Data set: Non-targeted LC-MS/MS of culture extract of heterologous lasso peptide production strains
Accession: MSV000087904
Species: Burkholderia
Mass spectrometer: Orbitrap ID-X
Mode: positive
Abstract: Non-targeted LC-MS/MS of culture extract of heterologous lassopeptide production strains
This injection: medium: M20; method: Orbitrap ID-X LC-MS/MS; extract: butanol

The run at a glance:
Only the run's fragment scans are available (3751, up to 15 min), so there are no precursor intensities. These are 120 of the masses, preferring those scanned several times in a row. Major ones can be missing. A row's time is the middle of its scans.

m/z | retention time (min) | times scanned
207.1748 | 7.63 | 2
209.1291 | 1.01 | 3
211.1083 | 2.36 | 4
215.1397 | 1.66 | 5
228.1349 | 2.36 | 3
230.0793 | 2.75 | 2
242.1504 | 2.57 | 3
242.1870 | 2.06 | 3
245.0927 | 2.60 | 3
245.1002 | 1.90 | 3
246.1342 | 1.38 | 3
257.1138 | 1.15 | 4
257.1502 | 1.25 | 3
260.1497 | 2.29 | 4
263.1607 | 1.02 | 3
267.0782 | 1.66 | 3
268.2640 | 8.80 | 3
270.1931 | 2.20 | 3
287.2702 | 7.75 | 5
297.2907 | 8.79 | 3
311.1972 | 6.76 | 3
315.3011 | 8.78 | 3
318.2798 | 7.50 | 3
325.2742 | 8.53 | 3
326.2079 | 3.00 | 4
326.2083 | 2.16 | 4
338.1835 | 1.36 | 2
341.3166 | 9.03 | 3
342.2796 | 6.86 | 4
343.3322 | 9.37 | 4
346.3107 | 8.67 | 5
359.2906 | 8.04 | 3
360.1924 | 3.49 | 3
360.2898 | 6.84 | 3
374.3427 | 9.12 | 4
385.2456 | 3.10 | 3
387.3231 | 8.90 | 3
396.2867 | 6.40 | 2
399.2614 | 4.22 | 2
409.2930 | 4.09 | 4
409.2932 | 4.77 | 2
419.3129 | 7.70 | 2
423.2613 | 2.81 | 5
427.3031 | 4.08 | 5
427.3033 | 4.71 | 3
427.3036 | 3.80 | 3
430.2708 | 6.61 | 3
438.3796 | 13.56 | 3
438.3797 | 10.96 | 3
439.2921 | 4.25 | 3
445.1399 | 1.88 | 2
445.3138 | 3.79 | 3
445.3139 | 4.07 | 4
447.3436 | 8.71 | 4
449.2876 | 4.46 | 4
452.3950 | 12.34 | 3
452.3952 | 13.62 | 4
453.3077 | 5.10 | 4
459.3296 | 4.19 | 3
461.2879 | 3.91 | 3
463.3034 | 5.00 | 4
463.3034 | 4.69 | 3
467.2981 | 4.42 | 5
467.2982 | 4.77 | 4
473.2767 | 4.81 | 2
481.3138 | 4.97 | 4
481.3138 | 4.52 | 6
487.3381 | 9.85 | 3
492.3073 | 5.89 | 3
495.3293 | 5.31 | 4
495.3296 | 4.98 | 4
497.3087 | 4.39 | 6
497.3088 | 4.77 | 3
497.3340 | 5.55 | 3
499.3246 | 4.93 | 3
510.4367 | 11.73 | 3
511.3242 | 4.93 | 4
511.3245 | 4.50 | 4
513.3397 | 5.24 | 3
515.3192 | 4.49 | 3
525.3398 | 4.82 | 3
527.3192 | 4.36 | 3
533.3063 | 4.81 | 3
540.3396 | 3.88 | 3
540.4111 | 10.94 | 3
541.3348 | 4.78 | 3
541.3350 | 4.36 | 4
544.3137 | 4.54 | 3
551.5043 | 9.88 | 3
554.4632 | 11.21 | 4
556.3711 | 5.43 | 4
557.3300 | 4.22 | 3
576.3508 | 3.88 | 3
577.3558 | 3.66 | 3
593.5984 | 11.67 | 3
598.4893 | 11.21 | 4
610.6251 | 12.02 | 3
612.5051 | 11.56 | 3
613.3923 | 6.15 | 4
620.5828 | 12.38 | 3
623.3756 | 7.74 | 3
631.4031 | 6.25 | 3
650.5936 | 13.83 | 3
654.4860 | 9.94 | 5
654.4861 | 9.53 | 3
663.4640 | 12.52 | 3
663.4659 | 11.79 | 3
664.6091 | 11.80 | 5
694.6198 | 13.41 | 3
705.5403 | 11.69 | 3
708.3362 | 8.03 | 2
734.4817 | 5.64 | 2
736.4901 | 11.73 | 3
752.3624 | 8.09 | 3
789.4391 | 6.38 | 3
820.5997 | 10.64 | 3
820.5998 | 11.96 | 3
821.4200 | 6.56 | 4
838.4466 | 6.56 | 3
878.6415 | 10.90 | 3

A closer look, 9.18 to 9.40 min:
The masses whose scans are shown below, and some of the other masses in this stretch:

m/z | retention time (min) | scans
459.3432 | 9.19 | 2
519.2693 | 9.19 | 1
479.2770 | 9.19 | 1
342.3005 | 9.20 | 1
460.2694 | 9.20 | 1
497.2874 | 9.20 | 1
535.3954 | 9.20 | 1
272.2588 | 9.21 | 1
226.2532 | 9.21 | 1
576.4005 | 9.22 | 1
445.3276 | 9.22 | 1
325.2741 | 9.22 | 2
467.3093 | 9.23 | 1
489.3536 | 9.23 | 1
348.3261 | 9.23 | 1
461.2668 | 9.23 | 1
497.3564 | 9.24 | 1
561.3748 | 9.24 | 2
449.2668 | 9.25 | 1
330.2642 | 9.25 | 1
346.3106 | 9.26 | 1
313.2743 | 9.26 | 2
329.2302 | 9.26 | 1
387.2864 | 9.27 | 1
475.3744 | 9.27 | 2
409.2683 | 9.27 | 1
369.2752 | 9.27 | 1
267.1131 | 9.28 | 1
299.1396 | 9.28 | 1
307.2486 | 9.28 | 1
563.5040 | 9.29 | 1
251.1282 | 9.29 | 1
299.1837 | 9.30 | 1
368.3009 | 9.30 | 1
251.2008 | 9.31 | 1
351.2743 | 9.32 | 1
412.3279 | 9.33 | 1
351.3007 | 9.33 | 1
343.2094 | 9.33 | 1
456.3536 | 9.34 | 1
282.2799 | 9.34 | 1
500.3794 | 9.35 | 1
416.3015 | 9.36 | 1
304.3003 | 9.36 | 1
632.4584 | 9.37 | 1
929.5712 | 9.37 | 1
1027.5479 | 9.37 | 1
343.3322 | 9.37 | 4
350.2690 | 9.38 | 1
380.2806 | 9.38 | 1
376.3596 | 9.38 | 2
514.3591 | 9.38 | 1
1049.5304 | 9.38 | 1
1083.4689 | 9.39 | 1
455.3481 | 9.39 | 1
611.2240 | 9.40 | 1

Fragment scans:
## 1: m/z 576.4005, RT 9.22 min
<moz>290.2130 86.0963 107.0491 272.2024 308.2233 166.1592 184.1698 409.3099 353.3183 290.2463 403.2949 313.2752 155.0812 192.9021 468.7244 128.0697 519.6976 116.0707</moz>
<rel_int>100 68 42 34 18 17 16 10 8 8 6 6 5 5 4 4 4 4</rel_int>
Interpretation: Fragments with one fitting formula: 166.1592 C11H20N+, 107.0491 C7H7O+, 86.0963 C5H12N+. Possible markers: 86.0963 (leucine or isoleucine immonium).

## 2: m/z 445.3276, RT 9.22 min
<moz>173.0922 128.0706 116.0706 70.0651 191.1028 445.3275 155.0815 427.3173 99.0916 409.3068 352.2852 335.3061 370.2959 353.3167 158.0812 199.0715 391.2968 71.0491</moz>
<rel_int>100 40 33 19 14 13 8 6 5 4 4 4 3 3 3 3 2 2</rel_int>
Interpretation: C23H45N2O6+; most likely C23H44N2O6 as [M+H]+. No structure assigned. Estimated probability 0.99. Class: Carboxylic acids and derivatives.
Peaks:
m/z 445.3275 C23H45N2O6+ precursor
m/z 427.3173 C23H43N2O5+ (loss of H2O)
m/z 409.3068 C23H41N2O4+ (loss of 2 H2O)
m/z 352.2852 C21H38NO3+ (loss of C2H7NO3)
m/z 335.3061 C21H39N2O+
m/z 191.1028 C7H15N2O4+
m/z 173.0922 C7H13N2O3+
m/z 155.0815 C7H11N2O2+
m/z 128.0706 C6H10NO2+
m/z 116.0706 C5H10NO2+
m/z 99.0916 C5H11N2+
m/z 70.0651 C4H8N+

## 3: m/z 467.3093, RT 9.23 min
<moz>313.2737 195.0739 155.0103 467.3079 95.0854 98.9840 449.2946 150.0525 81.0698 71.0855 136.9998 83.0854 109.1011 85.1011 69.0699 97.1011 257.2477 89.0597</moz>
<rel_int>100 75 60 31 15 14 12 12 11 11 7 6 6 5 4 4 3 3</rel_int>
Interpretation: Elutes with scan 2, and together they fit one molecule, C23H44N2O6, as [M+H]+ there and [M+Na]+ here. So this ion is probably C23H44N2NaO6+.
Peaks:
m/z 467.3079 C23H44N2NaO6+ precursor
m/z 313.2737 C19H37O3+
m/z 195.0739 C7H12N2NaO3+
m/z 150.0525 C6H9NNaO2+
m/z 109.1011 C8H13+
m/z 95.0854 C7H11+
m/z 85.1011 C6H13+
m/z 83.0854 C6H11+
m/z 81.0698 C6H9+
m/z 71.0855 C5H11+
m/z 69.0699 C5H9+

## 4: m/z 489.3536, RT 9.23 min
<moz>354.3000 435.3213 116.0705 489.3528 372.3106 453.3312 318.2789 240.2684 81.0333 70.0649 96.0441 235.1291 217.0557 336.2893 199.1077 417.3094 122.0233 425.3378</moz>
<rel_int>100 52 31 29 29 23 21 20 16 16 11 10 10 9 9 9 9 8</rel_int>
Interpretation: Formula candidates: C25H49N2O7+ 0.67. The first would be C25H48N2O7 as [M+H]+. Assuming C25H49N2O7+: peaks explained: 453.3312 C25H45N2O5+, 435.3213 C25H43N2O4+, 425.3378 C24H45N2O4+, 372.3106 C21H42NO4+, 354.3000 C21H40NO3+, 336.2893 C21H38NO2+, 240.2684 C16H34N+, 235.1291 C9H19N2O5+, 199.1077 C9H15N2O3+, 122.0233 C6H4NO2+, 116.0705 C5H10NO2+, 96.0441 C5H6NO+, 81.0333 C5H5O+, 70.0649 C4H8N+. Mass differences fit 2 H2O to 453.3312, 3 H2O to 435.3213.

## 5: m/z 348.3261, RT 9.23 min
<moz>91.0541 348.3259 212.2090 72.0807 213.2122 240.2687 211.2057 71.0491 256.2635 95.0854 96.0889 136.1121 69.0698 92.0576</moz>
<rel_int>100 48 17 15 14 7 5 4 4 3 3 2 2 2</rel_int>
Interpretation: C23H42NO+; most likely C23H42NO as [M]+. No structure assigned. Estimated probability 0.87. Class: Benzene and substituted derivatives.
Peaks:
m/z 348.3259 C23H42NO+ precursor
m/z 240.2687 C16H34N+
m/z 211.2057 C14H27O+
m/z 91.0541 C7H7+
m/z 72.0807 C4H10N+
m/z 71.0491 C4H7O+

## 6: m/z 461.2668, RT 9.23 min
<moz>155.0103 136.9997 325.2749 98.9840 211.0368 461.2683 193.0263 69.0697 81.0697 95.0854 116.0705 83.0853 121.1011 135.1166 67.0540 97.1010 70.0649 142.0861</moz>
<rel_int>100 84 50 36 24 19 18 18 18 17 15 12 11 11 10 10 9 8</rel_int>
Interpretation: Tentative composition C23H42O7P+. Another ion of the same compound would help confirm this. Estimated probability 0.86.
Peaks:
m/z 461.2683 C23H42O7P+ precursor
m/z 325.2749 C20H37O3+
m/z 211.0368 C6H12O6P+
m/z 193.0263 C6H10O5P+
m/z 155.0103 C3H8O5P+
m/z 136.9997 C3H6O4P+
m/z 135.1166 C10H15+
m/z 121.1011 C9H13+
m/z 98.9840 H4O4P+
m/z 97.1010 C7H13+
m/z 95.0854 C7H11+
m/z 83.0853 C6H11+
m/z 81.0697 C6H9+
m/z 69.0697 C5H9+
m/z 67.0540 C5H7+

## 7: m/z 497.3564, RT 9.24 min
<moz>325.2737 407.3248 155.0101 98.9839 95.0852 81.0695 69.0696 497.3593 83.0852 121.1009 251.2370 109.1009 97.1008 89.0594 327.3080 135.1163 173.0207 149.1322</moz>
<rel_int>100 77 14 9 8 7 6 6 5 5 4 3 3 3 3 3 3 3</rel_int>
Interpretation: C25H50N2NaO6+; most likely C25H50N2O6 as [M+Na]+. No structure assigned. Another ion of the same compound would help confirm this. Estimated probability 0.87.
Peaks:
m/z 497.3593 C25H50N2NaO6+ precursor
m/z 407.3248 C22H44N2NaO3+ (loss of C3H6O3)
m/z 325.2737 C20H37O3+
m/z 121.1009 C9H13+
m/z 95.0852 C7H11+
m/z 83.0852 C6H11+
m/z 81.0695 C6H9+
m/z 69.0696 C5H9+

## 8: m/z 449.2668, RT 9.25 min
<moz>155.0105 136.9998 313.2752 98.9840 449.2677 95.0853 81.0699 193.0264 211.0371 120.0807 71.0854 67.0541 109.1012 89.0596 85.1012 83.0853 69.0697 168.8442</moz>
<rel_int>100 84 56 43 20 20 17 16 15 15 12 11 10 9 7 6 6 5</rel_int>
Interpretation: Formula candidates: C22H42O7P+ 0.38. Fragments with one fitting formula: 120.0807 C8H10N+, 109.1012 C8H13+, 95.0853 C7H11+, 89.0596 C4H9O2+, 85.1012 C6H13+, 83.0853 C6H11+, 81.0699 C6H9+, 71.0854 C5H11+, 69.0697 C5H9+, 67.0541 C5H7+.

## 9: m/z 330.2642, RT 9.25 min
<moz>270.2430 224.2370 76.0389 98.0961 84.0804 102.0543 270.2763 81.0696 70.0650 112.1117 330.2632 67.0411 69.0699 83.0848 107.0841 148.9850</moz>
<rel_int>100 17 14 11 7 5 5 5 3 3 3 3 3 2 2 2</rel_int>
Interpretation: C18H36NO4+; most likely C18H35NO4 as [M+H]+. No structure assigned. Estimated probability 0.99. Class: Carboxylic acids and derivatives.
Peaks:
m/z 330.2632 C18H36NO4+ precursor
m/z 270.2430 C16H32NO2+ (loss of C2H4O2)
m/z 224.2370 C15H30N+
m/z 102.0543 C4H8NO2+
m/z 98.0961 C6H12N+
m/z 84.0804 C5H10N+
m/z 81.0696 C6H9+
m/z 76.0389 C2H6NO2+

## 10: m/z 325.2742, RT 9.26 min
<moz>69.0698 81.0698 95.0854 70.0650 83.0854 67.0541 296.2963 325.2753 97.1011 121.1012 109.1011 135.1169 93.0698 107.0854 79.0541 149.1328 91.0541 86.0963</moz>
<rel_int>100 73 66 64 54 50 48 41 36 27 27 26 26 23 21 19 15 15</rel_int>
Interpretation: Fragments with one fitting formula: 149.1328 C11H17+, 135.1169 C10H15+, 121.1012 C9H13+, 109.1011 C8H13+, 107.0854 C8H11+, 97.1011 C7H13+, 95.0854 C7H11+, 93.0698 C7H9+, 91.0541 C7H7+, 86.0963 C5H12N+, 83.0854 C6H11+, 81.0698 C6H9+, 79.0541 C6H7+, 70.0650 C4H8N+, 69.0698 C5H9+, 67.0541 C5H7+. Possible markers: 70.0650 (proline immonium).

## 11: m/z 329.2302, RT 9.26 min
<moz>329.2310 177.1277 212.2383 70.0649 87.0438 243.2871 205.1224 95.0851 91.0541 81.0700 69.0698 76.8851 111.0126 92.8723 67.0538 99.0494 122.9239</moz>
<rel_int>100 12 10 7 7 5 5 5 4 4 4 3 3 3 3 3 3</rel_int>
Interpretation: Fragments with one fitting formula: 95.0851 C7H11+, 91.0541 C7H7+, 87.0438 C4H7O2+, 81.0700 C6H9+, 70.0649 C4H8N+, 69.0698 C5H9+, 67.0538 C5H7+. Possible markers: 91.0541 (benzyl or tropylium), 70.0649 (proline immonium).

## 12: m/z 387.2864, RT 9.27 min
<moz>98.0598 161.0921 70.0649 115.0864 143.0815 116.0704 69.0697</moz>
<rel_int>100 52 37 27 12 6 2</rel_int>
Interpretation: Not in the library, but it fragments like 3-hydroxytetradecanoyl L-2-aminoadipic acid (CCCCCCCCCCCC(O)CC(=O)NC(CCCC(=O)O)C(=O)O) offset by -0.9840 = +HN -O. 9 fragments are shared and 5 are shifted. Likely C20H38N2O5, observed as [M+H]+. The formula is firmer than the structure.
Peaks:
m/z 161.0921 C6H13N2O3+
m/z 143.0815 C6H11N2O2+
m/z 116.0704 C5H10NO2+
m/z 115.0864 C5H11N2O+
m/z 98.0598 C5H8NO+
m/z 70.0649 C4H8N+
m/z 69.0697 C5H9+

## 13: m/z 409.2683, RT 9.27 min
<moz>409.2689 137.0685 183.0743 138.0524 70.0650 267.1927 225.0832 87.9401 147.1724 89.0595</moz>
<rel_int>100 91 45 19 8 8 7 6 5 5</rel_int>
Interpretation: Comes out with scan 12, and together they fit one molecule, C20H38N2O5, as [M+H]+ there and [M+Na]+ here. So this ion is probably C20H38N2NaO5+.
Peaks:
m/z 409.2689 C20H38N2NaO5+ precursor
m/z 183.0743 C6H12N2NaO3+
m/z 138.0524 C5H9NNaO2+
m/z 137.0685 C5H10N2NaO+
m/z 70.0650 C4H8N+

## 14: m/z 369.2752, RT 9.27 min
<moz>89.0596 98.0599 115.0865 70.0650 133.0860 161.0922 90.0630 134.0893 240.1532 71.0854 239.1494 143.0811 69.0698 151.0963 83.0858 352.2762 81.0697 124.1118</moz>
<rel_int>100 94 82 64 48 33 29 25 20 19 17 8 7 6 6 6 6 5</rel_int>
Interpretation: C20H37N2O4+; most likely C20H36N2O4 as [M+H]+. No structure assigned. Estimated probability 0.73.
Peaks:
m/z 161.0922 C6H13N2O3+
m/z 151.0963 C6H15O4+
m/z 143.0811 C6H11N2O2+
m/z 124.1118 C8H14N+
m/z 115.0865 C5H11N2O+
m/z 98.0599 C5H8NO+
m/z 83.0858 C6H11+
m/z 81.0697 C6H9+
m/z 71.0854 C5H11+
m/z 70.0650 C4H8N+
m/z 69.0698 C5H9+

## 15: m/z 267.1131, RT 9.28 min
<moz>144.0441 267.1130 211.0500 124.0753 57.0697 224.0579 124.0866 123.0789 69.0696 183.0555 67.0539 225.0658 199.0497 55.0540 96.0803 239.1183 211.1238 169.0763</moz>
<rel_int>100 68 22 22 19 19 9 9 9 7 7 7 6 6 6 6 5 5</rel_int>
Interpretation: C16H15N2O2+; most likely C16H14N2O2 as [M+H]+. No structure assigned. Estimated probability 0.89.
Peaks:
m/z 267.1130 C16H15N2O2+ precursor
m/z 239.1183 C15H15N2O+ (loss of CO)
m/z 225.0658 C13H9N2O2+ (loss of C3H6)
m/z 224.0579 C13H8N2O2+•
m/z 211.1238 C14H15N2+ (loss of C2O2)
m/z 211.0500 C12H7N2O2+ (loss of C4H8)
m/z 199.0497 C11H7N2O2+ (loss of C5H8)
m/z 183.0555 C11H7N2O+ (loss of C5H8O)
m/z 169.0763 C11H9N2+ (loss of C5H6O2)
m/z 144.0441 C9H6NO+
m/z 124.0753 C7H10NO+
m/z 96.0803 C6H10N+
m/z 69.0696 C5H9+
m/z 67.0539 C5H7+
m/z 57.0697 C4H9+
m/z 55.0540 C4H7+

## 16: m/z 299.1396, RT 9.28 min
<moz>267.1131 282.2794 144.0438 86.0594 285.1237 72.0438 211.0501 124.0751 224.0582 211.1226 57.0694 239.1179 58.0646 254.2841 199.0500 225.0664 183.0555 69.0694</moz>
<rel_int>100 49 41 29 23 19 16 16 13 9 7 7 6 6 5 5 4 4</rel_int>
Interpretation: [M+H]+ of C17H18N2O3; best candidate, uncertain: COC(=O)c1nc(CC(C)C)oc1-c1c[nH]c2ccccc12. Estimated probability 0.56. Class: Indoles and derivatives.
Structure candidates for C17H18N2O3 [M+H]+, most likely first:
COC(=O)c1nc(CC(C)C)oc1-c1c[nH]c2ccccc12 (0.56)
none of these (0.44)
Peaks:
m/z 285.1237 C16H17N2O3+ (loss of CH2)
m/z 267.1131 C16H15N2O2+ (loss of CH4O)
m/z 239.1179 C15H15N2O+ (loss of C2H4O2)
m/z 225.0664 C13H9N2O2+ (loss of C4H10O)
m/z 224.0582 C13H8N2O2+•
m/z 211.1226 C14H15N2+ (loss of C3H4O3)
m/z 211.0501 C12H7N2O2+ (loss of C5H12O)
m/z 199.0500 C11H7N2O2+
m/z 144.0438 C9H6NO+
m/z 124.0751 C7H10NO+
m/z 86.0594 C4H8NO+
m/z 72.0438 C3H6NO+
m/z 58.0646 C3H8N+
m/z 57.0694 C4H9+

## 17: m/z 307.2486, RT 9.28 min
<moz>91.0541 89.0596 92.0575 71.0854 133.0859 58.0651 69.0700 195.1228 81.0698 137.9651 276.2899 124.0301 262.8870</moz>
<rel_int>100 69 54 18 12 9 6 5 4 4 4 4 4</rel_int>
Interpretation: [M+H]+ of C16H34O5; best candidate, uncertain: CCCCCCCCOCCOCCOCCOCCO. Estimated probability 0.67. Class: Organooxygen compounds.
Structure candidates for C16H34O5 [M+H]+, most likely first:
CCCCCCCCOCCOCCOCCOCCO (0.67)
none of these (0.33)
Peaks:
m/z 195.1228 C8H19O5+
m/z 133.0859 C6H13O3+
m/z 91.0541 C7H7+
m/z 89.0596 C4H9O2+
m/z 81.0698 C6H9+
m/z 71.0854 C5H11+
m/z 69.0700 C5H9+

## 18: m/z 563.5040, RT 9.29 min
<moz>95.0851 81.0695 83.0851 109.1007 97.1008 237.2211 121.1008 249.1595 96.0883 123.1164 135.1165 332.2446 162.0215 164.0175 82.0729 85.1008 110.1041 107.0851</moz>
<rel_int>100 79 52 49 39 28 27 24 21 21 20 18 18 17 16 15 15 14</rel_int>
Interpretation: C36H67O4+; most likely C36H68O5 as [M+H-H2O]+. No structure assigned. Estimated probability 0.88. Class: Glycerolipids.
Peaks:
m/z 237.2211 C16H29O+
m/z 135.1165 C10H15+
m/z 123.1164 C9H15+
m/z 121.1008 C9H13+
m/z 109.1007 C8H13+
m/z 107.0851 C8H11+
m/z 97.1008 C7H13+
m/z 95.0851 C7H11+
m/z 85.1008 C6H13+
m/z 83.0851 C6H11+
m/z 81.0695 C6H9+

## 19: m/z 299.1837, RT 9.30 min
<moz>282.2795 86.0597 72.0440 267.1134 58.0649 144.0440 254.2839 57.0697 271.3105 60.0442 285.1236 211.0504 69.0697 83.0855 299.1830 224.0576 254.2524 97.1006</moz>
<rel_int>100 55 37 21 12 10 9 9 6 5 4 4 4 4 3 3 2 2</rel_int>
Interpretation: Fragments with one fitting formula: 86.0597 C4H8NO+, 72.0440 C3H6NO+, 60.0442 C2H6NO+, 58.0649 C3H8N+, 57.0697 C4H9+.

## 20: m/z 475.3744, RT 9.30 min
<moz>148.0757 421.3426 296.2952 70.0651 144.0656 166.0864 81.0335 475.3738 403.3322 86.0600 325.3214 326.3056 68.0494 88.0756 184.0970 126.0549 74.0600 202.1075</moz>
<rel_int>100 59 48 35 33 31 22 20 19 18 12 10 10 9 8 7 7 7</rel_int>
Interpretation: Elutes with scan 7, and the two masses fit one molecule, C25H50N2O6, as [M+Na]+ there and [M+H]+ here. So this ion is probably C25H51N2O6+.
Peaks:
m/z 475.3738 C25H51N2O6+ precursor
m/z 421.3426 C25H45N2O3+ (loss of 3 H2O)
m/z 403.3322 C25H43N2O2+
m/z 326.3056 C20H40NO2+
m/z 325.3214 C20H41N2O+
m/z 296.2952 C19H38NO+
m/z 202.1075 C9H16NO4+
m/z 184.0970 C9H14NO3+
m/z 166.0864 C9H12NO2+
m/z 148.0757 C9H10NO+
m/z 144.0656 C6H10NO3+
m/z 126.0549 C6H8NO2+
m/z 88.0756 C4H10NO+
m/z 86.0600 C4H8NO+
m/z 81.0335 C5H5O+
m/z 74.0600 C3H8NO+
m/z 70.0651 C4H8N+
m/z 68.0494 C4H6N+

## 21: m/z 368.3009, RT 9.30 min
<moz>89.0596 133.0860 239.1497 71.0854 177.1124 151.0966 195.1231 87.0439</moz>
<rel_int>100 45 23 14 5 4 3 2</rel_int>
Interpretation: [M+NH4]+ of C18H38O6, probably 3,6,9,12,15-Pentaoxatricosan-1-ol, CCCCCCCCOCCOCCOCCOCCOCCO. Estimated probability 0.71. Class: Organooxygen compounds.
Structure candidates for C18H38O6 [M+NH4]+, most likely first:
3,6,9,12,15-Pentaoxatricosan-1-ol, CCCCCCCCOCCOCCOCCOCCOCCO (0.71)
none of these (0.29)
Peaks:
m/z 239.1497 C10H23O6+ from *OCCOCCOCCOCCOCCO
m/z 177.1124 C8H17O4+ from *CCOCCOCCOCCO
m/z 151.0966 C6H15O4+ from *OCCOCCOCCO
m/z 133.0860 C6H13O3+ from *CCOCCOCCO
m/z 89.0596 C4H9O2+ from *CCOCCO
m/z 71.0854 C5H11+ from *CCCCC

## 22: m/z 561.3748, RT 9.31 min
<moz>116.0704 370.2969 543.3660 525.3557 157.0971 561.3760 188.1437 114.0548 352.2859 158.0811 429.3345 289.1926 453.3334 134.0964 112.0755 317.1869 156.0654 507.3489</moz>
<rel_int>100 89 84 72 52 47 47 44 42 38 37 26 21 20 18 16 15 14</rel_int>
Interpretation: Formula candidates: C28H53N2O9+ 0.78. The first would be C28H52N2O9 as [M+H]+. Assuming C28H53N2O9+: peaks explained: 543.3660 C28H51N2O8+, 525.3557 C28H49N2O7+, 453.3334 C25H45N2O5+, 429.3345 C23H45N2O5+, 370.2969 C21H40NO4+, 352.2859 C21H38NO3+, 188.1437 C13H18N+, 158.0811 C7H12NO3+, 157.0971 C7H13N2O2+, 156.0654 C7H10NO3+, 134.0964 C9H12N+, 116.0704 C5H10NO2+, 114.0548 C5H8NO2+, 112.0755 C6H10NO+.

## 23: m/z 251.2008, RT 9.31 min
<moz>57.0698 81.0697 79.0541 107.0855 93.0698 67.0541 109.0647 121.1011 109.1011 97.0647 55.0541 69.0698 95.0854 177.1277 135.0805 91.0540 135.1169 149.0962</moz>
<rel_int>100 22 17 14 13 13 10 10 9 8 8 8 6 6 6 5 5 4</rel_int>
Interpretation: C16H27O2+; most likely C16H26O2 as [M+H]+. No structure assigned. Estimated probability 0.85.
Peaks:
m/z 177.1277 C12H17O+ (loss of C4H10O)
m/z 149.0962 C10H13O+
m/z 135.1169 C10H15+
m/z 135.0805 C9H11O+
m/z 121.1011 C9H13+
m/z 109.1011 C8H13+
m/z 109.0647 C7H9O+
m/z 107.0855 C8H11+
m/z 97.0647 C6H9O+
m/z 95.0854 C7H11+
m/z 93.0698 C7H9+
m/z 91.0540 C7H7+
m/z 81.0697 C6H9+
m/z 79.0541 C6H7+
m/z 69.0698 C5H9+
m/z 67.0541 C5H7+
m/z 57.0698 C4H9+
m/z 55.0541 C4H7+

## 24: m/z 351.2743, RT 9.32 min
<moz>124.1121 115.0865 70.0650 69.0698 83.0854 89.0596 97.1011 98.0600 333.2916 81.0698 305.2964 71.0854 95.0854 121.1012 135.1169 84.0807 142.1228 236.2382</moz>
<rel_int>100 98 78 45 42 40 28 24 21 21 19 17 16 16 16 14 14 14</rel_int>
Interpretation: Fragments with one fitting formula: 142.1228 C8H16NO+, 135.1169 C10H15+, 124.1121 C8H14N+, 121.1012 C9H13+, 115.0865 C5H11N2O+, 98.0600 C5H8NO+, 97.1011 C7H13+, 95.0854 C7H11+, 89.0596 C4H9O2+, 84.0807 C5H10N+, 83.0854 C6H11+, 81.0698 C6H9+, 71.0854 C5H11+, 70.0650 C4H8N+, 69.0698 C5H9+. Possible markers: 89.0596 (polyethylene glycol unit), 70.0650 (proline immonium).

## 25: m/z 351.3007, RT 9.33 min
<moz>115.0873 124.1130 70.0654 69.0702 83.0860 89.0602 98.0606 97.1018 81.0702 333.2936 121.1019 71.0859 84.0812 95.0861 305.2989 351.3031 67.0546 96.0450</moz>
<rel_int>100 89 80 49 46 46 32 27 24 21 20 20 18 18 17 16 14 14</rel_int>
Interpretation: Tentative composition C21H39N2O2+. Estimated probability 0.77.
Peaks:
m/z 351.3031 C21H39N2O2+ precursor
m/z 124.1130 C8H14N+
m/z 121.1019 C9H13+
m/z 115.0873 C5H11N2O+
m/z 98.0606 C5H8NO+
m/z 97.1018 C7H13+
m/z 96.0450 C5H6NO+
m/z 95.0861 C7H11+
m/z 84.0812 C5H10N+
m/z 83.0860 C6H11+
m/z 81.0702 C6H9+
m/z 71.0859 C5H11+
m/z 70.0654 C4H8N+
m/z 69.0702 C5H9+
m/z 67.0546 C5H7+

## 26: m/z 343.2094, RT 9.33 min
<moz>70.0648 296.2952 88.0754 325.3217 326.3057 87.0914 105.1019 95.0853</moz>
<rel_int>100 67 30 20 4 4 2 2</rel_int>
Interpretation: Fragments with one fitting formula: 88.0754 C4H10NO+, 70.0648 C4H8N+. Possible markers: 70.0648 (proline immonium).

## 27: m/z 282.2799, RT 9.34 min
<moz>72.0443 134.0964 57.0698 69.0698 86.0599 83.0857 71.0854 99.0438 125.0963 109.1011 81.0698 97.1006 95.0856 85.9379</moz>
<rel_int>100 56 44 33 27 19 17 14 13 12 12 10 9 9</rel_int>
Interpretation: Probably FA 18:1 amide, C18H35NO, as [M+H]+. Estimated probability 0.71.
Peaks:
m/z 125.0963 C8H13O+
m/z 109.1011 C8H13+
m/z 97.1006 C7H13+
m/z 95.0856 C7H11+
m/z 86.0599 C4H8NO+
m/z 83.0857 C6H11+
m/z 81.0698 C6H9+
m/z 72.0443 C3H6NO+
m/z 71.0854 C5H11+
m/z 69.0698 C5H9+
m/z 57.0698 C4H9+

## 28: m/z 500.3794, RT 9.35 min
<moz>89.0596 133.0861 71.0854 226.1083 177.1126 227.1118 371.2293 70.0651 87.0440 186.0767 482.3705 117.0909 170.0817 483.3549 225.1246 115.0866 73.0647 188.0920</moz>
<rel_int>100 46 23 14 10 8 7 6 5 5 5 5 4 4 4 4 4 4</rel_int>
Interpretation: [M+NH4]+ of C24H50O9; best candidate, uncertain: CCCCCCCCOCCOCCOCCOCCOCCOCCOCCOCCO. Estimated probability 0.63. Class: Organooxygen compounds.
Structure candidates for C24H50O9 [M+NH4]+, most likely first:
CCCCCCCCOCCOCCOCCOCCOCCOCCOCCOCCO (0.63)
none of these (0.37)
Peaks:
m/z 482.3705 C24H52NO8+ (loss of H2O)
m/z 371.2293 C16H35O9+
m/z 227.1118 C8H19O7+
m/z 226.1083 C11H16NO4+
m/z 186.0767 C8H12NO4+
m/z 177.1126 C8H17O4+
m/z 170.0817 C8H12NO3+
m/z 133.0861 C6H13O3+
m/z 117.0909 C6H13O2+
m/z 89.0596 C4H9O2+
m/z 87.0440 C4H7O2+
m/z 71.0854 C5H11+

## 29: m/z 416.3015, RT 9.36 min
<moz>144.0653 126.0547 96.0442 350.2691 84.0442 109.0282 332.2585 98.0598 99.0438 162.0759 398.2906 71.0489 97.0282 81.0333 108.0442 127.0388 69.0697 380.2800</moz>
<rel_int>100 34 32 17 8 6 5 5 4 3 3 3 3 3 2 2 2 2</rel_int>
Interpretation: Tentative composition C22H42NO6+. Estimated probability 0.66.
Peaks:
m/z 350.2691 C21H36NO3+
m/z 332.2585 C21H34NO2+
m/z 144.0653 C6H10NO3+
m/z 126.0547 C6H8NO2+
m/z 109.0282 C6H5O2+
m/z 98.0598 C5H8NO+
m/z 96.0442 C5H6NO+
m/z 84.0442 C4H6NO+

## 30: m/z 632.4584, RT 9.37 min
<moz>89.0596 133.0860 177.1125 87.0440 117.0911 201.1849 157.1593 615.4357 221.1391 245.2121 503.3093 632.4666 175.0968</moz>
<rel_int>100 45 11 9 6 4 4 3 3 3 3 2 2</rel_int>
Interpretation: [M+NH4]+ of C30H62O12; best candidate, uncertain: CCCCCCCCOCCOCCOCCOCCOCCOCCOCCOCCOCCOCCOCCO. Estimated probability 0.61. Class: Organooxygen compounds.
Structure candidates for C30H62O12 [M+NH4]+, most likely first:
CCCCCCCCOCCOCCOCCOCCOCCOCCOCCOCCOCCOCCOCCO (0.61)
none of these (0.39)
Peaks:
m/z 201.1849 C12H25O2+
m/z 177.1125 C8H17O4+
m/z 133.0860 C6H13O3+
m/z 117.0911 C6H13O2+
m/z 89.0596 C4H9O2+
m/z 87.0440 C4H7O2+

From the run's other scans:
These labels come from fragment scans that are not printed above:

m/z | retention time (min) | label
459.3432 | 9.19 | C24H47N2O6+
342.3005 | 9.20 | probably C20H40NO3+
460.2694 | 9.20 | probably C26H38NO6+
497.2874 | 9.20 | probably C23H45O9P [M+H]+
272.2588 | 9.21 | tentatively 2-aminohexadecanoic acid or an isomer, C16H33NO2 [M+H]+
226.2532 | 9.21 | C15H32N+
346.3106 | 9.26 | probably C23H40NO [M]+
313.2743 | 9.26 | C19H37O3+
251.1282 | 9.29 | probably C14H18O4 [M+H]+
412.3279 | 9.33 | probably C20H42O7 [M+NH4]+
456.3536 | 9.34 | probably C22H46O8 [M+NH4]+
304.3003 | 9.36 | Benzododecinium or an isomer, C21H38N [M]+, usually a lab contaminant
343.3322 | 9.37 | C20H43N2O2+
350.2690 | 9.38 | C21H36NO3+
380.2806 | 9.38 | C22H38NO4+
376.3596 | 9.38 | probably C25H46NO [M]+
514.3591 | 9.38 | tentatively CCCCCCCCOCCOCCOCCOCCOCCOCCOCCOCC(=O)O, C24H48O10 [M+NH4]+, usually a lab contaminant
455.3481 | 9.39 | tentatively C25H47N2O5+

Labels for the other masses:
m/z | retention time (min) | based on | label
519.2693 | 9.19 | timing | probably [M+Na]+ of the molecule that gives 497.2874 (C23H45O9P)
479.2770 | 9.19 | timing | probably [M+H-H2O]+ of the molecule that gives 497.2874 (C23H45O9P)
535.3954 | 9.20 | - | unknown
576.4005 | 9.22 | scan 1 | unknown
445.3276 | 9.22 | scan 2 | probably C23H44N2O6 [M+H]+
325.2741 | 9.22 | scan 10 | unknown
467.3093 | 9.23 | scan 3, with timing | probably [M+Na]+ of the molecule that gives 445.3276 (C23H44N2O6)
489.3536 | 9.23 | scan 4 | unknown
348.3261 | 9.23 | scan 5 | probably C23H42NO [M]+
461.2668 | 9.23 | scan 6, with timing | probably [M+H-2H2O]+ of the molecule that gives 497.2874 (C23H45O9P)
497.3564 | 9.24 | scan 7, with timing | probably [M+Na]+ of the molecule that gives 475.3744 (C25H50N2O6)
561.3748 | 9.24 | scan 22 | unknown
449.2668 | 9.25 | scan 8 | unknown
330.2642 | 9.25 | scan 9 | probably C18H35NO4 [M+H]+
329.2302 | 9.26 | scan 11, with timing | probably [M+Na]+ of the molecule that gives 307.2486 (tentatively CCCCCCCCOCCOCCOCCOCCO), usually a lab contaminant
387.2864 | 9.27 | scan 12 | probably C20H38N2O5 [M+H]+
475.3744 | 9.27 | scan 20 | probably C25H50N2O6 [M+H]+
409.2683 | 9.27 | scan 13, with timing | probably [M+Na]+ of the molecule that gives 387.2864 (C20H38N2O5)
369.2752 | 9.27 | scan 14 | probably C20H36N2O4 [M+H]+
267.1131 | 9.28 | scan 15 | probably C16H14N2O2 [M+H]+
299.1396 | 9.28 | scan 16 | tentatively COC(=O)c1nc(CC(C)C)oc1-c1c[nH]c2ccccc12, C17H18N2O3 [M+H]+
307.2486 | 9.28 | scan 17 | tentatively CCCCCCCCOCCOCCOCCOCCO, C16H34O5 [M+H]+, usually a lab contaminant
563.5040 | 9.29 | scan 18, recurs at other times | probably C36H68O5 [M+H-H2O]+ (perhaps background, or a peak's tail)
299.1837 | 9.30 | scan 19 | unknown
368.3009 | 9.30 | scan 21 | likely 3,6,9,12,15-Pentaoxatricosan-1-ol, C18H38O6 [M+NH4]+, usually a lab contaminant
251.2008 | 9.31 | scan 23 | probably C16H26O2 [M+H]+
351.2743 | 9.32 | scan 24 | unknown
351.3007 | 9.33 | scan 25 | tentatively C21H39N2O2+
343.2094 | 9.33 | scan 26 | unknown
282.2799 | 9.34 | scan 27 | likely FA 18:1 amide, C18H35NO [M+H]+
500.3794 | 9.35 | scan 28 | tentatively CCCCCCCCOCCOCCOCCOCCOCCOCCOCCOCCO, C24H50O9 [M+NH4]+, usually a lab contaminant
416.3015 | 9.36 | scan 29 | tentatively C22H42NO6+
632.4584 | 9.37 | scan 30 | tentatively CCCCCCCCOCCOCCOCCOCCOCCOCCOCCOCCOCCOCCOCCO, C30H62O12 [M+NH4]+, usually a lab contaminant
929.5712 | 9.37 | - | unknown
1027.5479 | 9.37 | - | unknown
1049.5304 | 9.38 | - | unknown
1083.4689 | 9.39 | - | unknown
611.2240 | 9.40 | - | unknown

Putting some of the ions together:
- At 9.20 min, 4 masses probably come from one molecule, C23H45O9P: 497.2874 [M+H]+, 519.2693 [M+Na]+, 479.2770 [M+H-H2O]+ and 461.2668 [M+H-2H2O]+.
- At 9.22 min, 2 masses probably come from one molecule, C23H44N2O6: 445.3276 [M+H]+ and 467.3093 [M+Na]+.
- At 9.27 min, 2 masses probably come from one molecule, C20H38N2O5: 387.2864 [M+H]+ and 409.2683 [M+Na]+.
- At 9.27 min, 2 masses probably come from one molecule, C25H50N2O6: 475.3744 [M+H]+ and 497.3564 [M+Na]+.
- At 9.28 min, 2 masses probably come from one molecule, tentatively CCCCCCCCOCCOCCOCCOCCO (C16H34O5), usually a lab contaminant: 307.2486 [M+H]+ and 329.2302 [M+Na]+.